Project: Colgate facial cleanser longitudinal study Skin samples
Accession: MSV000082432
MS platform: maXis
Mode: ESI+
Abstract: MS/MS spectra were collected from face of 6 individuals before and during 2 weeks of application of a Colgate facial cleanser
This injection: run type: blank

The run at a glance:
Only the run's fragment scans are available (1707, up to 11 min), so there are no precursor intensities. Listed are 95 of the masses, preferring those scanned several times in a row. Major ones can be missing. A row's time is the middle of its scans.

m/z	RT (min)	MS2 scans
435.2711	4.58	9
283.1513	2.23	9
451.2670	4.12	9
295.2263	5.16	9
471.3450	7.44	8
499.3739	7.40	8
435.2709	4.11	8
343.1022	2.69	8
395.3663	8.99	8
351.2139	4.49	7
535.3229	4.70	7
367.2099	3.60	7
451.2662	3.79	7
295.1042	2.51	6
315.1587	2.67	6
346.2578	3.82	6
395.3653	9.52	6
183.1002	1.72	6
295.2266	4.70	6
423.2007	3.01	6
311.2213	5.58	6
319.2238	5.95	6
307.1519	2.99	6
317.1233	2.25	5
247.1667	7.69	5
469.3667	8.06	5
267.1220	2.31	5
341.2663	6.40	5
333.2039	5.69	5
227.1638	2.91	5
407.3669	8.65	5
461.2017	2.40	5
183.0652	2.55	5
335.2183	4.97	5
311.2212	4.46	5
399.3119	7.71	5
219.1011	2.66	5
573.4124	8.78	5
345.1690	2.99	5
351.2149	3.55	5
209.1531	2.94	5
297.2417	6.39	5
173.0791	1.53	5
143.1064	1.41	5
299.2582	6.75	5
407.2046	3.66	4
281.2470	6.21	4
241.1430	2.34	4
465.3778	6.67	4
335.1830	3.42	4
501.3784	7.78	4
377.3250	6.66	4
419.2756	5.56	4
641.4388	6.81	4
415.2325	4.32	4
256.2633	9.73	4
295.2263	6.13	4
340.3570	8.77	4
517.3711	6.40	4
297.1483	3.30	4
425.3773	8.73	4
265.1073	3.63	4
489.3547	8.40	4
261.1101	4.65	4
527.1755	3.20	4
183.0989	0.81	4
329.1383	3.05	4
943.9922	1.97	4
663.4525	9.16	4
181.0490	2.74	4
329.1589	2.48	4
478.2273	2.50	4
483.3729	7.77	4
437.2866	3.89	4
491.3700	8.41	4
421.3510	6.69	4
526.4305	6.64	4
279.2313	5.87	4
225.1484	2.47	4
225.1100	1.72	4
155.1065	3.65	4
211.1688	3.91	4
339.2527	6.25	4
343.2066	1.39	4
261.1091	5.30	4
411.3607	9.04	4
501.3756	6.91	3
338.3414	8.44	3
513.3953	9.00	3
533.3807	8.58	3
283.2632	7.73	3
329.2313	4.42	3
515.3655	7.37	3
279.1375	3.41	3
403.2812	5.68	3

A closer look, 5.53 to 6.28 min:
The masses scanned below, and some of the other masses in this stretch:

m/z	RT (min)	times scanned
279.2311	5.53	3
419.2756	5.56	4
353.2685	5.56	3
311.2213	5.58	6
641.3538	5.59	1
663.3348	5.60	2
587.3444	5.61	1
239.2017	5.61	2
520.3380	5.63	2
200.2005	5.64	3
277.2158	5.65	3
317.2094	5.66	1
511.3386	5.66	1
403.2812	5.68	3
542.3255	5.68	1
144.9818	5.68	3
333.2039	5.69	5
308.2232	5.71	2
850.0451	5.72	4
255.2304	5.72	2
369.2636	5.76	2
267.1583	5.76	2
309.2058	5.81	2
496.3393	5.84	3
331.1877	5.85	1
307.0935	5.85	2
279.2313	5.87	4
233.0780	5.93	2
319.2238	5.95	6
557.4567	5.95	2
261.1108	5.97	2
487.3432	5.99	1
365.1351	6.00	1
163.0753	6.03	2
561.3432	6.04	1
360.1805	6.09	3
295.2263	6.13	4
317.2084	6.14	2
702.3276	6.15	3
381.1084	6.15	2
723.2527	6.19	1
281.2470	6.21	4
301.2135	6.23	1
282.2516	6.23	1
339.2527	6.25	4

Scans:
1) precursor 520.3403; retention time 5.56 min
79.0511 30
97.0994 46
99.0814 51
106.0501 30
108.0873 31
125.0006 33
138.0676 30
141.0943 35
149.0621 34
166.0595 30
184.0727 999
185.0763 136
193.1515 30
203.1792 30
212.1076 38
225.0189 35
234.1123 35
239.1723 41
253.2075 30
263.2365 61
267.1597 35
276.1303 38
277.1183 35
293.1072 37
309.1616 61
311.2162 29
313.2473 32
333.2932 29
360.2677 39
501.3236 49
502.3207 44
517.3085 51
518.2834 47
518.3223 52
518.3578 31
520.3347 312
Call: Tentatively the lipid LPC 18:2 (C26H50NO7P, [M+H]+).
Annotated peaks:
  520.3347 = C26H51NO7P+ precursor
  263.2365 = C18H31O+
  184.0727 = C5H15NO4P+
  99.0814 = C6H11O+

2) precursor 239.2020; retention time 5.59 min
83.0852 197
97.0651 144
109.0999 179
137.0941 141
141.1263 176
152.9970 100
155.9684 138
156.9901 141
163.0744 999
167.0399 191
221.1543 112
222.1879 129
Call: Tentative composition C15H27O2+. A better scan would help confirm this. Some main peaks are unassigned, so the spectrum may be mixed.

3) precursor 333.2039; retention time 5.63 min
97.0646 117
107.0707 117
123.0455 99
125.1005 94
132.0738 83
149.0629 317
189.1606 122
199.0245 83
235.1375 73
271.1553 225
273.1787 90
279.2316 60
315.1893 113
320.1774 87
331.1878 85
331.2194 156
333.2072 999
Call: Tentative composition C20H29O4+. A better scan would help confirm this.

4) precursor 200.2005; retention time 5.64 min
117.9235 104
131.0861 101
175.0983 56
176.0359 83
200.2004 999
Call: Tentative composition C12H26NO+.

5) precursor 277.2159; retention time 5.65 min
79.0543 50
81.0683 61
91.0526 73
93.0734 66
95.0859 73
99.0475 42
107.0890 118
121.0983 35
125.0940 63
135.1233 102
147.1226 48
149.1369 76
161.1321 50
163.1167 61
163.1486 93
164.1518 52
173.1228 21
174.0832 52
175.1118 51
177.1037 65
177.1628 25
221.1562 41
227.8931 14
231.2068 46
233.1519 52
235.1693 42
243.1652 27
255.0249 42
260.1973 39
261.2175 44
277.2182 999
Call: Ion formula C18H29O2+; adduct and structure open.

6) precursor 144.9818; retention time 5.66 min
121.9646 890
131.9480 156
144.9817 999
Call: Tentative composition C5H2N2NaS+. A better scan would help confirm this.

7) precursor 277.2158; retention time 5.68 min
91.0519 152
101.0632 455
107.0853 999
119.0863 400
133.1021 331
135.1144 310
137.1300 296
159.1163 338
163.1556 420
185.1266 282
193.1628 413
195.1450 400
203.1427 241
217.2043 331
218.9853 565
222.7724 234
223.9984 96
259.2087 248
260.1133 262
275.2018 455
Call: By mass alone: 159.1163 C12H15+, 133.1021 C10H13+, 119.0863 C9H11+, 107.0853 C8H11+. No formula scored well. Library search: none.

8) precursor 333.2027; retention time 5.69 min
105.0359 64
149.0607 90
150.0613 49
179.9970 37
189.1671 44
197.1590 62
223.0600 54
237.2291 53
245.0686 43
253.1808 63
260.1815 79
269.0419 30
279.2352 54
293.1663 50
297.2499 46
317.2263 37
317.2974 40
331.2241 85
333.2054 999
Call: Tentative composition C20H29O4+. A better scan would help confirm this.

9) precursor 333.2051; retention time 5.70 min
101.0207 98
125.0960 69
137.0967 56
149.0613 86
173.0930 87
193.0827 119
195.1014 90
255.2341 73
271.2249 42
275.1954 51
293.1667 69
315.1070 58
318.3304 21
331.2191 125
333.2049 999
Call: Tentative composition C20H29O4+. A better scan would help confirm this.

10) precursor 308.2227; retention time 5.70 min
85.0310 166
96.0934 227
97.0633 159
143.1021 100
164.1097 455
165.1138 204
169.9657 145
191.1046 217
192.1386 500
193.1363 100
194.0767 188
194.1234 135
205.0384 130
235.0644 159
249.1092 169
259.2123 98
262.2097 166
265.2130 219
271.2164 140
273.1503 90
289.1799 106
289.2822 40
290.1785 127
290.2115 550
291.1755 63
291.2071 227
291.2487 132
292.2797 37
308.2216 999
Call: Tentative composition C18H30NO3+.

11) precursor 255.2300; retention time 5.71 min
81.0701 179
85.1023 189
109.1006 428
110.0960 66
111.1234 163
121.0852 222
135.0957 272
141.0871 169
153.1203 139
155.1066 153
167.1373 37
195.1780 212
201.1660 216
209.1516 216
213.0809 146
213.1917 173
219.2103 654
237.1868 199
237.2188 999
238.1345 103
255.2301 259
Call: Tentative composition C16H31O2+.

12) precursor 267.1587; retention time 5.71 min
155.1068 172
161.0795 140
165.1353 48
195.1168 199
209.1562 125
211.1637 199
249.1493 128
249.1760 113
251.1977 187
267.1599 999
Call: Tentative composition C15H23O4+.

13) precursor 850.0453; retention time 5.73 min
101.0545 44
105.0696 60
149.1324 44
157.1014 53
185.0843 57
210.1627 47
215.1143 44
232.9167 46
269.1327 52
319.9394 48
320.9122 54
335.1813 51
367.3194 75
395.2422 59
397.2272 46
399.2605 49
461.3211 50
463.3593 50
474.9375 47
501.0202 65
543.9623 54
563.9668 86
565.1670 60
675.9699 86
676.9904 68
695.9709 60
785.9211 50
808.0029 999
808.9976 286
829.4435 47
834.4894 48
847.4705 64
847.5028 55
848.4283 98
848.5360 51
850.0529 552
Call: Neutral losses: C3H6 to 808.0029. By mass alone: 157.1014 C12H13+, 105.0696 C8H9+. No formula scored well. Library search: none.

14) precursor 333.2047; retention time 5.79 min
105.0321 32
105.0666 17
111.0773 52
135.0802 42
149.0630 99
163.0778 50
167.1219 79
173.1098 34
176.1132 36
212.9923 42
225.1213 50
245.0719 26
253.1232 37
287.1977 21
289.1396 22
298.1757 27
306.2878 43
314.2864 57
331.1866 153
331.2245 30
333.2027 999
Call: C20H29O4+; most likely C20H28O4 as [M+H]+. No structure assigned.

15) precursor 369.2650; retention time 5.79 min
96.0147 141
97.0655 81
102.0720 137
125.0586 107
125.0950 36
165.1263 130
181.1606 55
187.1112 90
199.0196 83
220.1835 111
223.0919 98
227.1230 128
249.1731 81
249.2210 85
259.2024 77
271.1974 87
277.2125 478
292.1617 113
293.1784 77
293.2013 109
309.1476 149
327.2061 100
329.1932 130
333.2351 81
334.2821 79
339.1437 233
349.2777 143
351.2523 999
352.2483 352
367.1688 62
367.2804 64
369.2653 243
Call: Tentative composition C21H37O5+. A better scan would help confirm this. Some main peaks are unassigned, so the spectrum may be mixed.

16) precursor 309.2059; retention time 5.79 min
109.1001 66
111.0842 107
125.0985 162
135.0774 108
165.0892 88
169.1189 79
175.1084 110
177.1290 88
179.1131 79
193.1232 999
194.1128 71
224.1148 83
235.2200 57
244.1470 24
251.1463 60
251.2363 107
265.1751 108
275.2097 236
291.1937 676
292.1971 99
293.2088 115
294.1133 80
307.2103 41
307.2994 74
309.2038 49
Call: Likely the lipid FA 18:4;O2 (C18H28O4, [M+H]+).
Annotated peaks:
  309.2038 = C18H29O4+ precursor
  291.1937 = C18H27O3+
  193.1232 = C12H17O2+
  109.1001 = C8H13+

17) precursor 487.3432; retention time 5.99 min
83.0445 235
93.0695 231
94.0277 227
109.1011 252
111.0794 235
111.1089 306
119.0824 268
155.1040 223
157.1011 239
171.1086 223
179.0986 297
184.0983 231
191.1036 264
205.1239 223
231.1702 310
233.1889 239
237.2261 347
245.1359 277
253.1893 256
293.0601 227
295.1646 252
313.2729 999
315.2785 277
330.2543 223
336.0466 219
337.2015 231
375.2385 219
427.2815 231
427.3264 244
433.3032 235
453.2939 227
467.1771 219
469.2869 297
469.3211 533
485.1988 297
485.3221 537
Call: Tentative composition C30H47O5+. A better scan would help confirm this. Some main peaks are unassigned, so the spectrum may be mixed.

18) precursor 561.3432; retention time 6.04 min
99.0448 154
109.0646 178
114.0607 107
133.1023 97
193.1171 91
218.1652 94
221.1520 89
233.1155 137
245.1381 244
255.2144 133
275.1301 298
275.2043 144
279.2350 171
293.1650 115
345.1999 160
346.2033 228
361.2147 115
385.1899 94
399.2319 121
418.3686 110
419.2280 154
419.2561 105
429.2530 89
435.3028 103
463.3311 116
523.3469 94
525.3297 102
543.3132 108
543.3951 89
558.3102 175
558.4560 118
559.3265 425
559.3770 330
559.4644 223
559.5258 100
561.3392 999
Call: Tentative composition C32H49O8+. The call may need more than this one scan.

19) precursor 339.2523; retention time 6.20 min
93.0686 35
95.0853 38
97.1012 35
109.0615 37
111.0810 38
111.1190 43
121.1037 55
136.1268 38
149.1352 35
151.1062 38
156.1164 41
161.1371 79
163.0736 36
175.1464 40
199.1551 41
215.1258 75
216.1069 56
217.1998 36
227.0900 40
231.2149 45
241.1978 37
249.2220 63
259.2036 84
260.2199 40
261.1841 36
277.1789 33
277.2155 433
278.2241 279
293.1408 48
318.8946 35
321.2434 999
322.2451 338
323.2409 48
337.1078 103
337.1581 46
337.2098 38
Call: Ion formula C20H35O4+; adduct and structure open.
Annotated peaks:
  321.2434 = C20H33O3+
  277.2155 = C18H29O2+
  259.2036 = C18H27O+
  249.2220 = C17H29O+
  215.1258 = C11H19O4+
  175.1464 = C13H19+

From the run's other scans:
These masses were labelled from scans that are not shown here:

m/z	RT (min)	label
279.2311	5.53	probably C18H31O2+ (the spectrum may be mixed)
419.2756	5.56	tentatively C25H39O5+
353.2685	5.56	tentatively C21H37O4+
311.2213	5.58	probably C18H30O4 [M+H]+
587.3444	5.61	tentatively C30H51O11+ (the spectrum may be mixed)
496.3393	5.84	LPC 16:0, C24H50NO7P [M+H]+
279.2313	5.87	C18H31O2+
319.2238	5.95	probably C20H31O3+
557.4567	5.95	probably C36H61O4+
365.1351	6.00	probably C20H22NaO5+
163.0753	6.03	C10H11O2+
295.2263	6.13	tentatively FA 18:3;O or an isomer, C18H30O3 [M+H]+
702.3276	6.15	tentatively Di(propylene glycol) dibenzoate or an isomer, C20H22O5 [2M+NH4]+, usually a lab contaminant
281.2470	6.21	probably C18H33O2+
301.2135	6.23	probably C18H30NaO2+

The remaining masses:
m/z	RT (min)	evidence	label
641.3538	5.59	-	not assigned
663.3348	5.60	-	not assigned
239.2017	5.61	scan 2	tentatively C15H27O2+ (the spectrum may be mixed)
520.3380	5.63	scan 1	tentatively LPC 18:2, C26H50NO7P [M+H]+
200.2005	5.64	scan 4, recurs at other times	tentatively C12H26NO+ (perhaps background, or a peak's tail)
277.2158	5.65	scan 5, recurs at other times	probably C18H29O2+ (perhaps background, or a peak's tail)
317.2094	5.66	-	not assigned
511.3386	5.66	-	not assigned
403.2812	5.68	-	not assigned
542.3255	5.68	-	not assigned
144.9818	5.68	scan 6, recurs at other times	tentatively C5H2N2NaS+ (perhaps background, or a peak's tail)
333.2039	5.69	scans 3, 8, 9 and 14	probably C20H28O4 [M+H]+
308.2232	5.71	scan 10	tentatively C18H30NO3+
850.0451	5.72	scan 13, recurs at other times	not assigned (perhaps background, or a peak's tail)
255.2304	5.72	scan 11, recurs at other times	tentatively C16H31O2+ (perhaps background, or a peak's tail)
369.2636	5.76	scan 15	tentatively C21H37O5+ (the spectrum may be mixed)
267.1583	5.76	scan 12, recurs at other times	tentatively C15H23O4+ (perhaps background, or a peak's tail)
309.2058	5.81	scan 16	likely FA 18:4;O2, C18H28O4 [M+H]+
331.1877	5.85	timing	probably [M+Na]+ of the molecule that gives 309.2058 (likely FA 18:4;O2)
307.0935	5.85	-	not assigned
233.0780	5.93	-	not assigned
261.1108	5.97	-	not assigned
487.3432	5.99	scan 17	tentatively C30H47O5+ (the spectrum may be mixed)
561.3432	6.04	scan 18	tentatively C32H49O8+
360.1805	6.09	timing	probably [M+NH4]+ of the molecule that gives 702.3276 (tentatively Di(propylene glycol) dibenzoate or an isomer), usually a lab contaminant
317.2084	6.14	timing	probably [M+Na]+ of the molecule that gives 295.2263 (tentatively FA 18:3;O or an isomer)
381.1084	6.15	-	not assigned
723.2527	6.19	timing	probably [2M+K]+ of the molecule that gives 702.3276 (tentatively Di(propylene glycol) dibenzoate or an isomer), usually a lab contaminant
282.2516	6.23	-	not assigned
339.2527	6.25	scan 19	C20H35O4+

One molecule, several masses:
- At 5.81 min, 2 masses probably come from one molecule, likely FA 18:4;O2 (C18H28O4): 309.2058 [M+H]+ and 331.1877 [M+Na]+.
- At 6.13 min, 2 masses probably come from one molecule, tentatively FA 18:3;O or an isomer (C18H30O3): 295.2263 [M+H]+ and 317.2084 [M+Na]+.
- At 6.15 min, 3 masses probably come from one molecule, tentatively Di(propylene glycol) dibenzoate or an isomer (C20H22O5), usually a lab contaminant: 702.3276 [2M+NH4]+, 360.1805 [M+NH4]+ and 723.2527 [2M+K]+.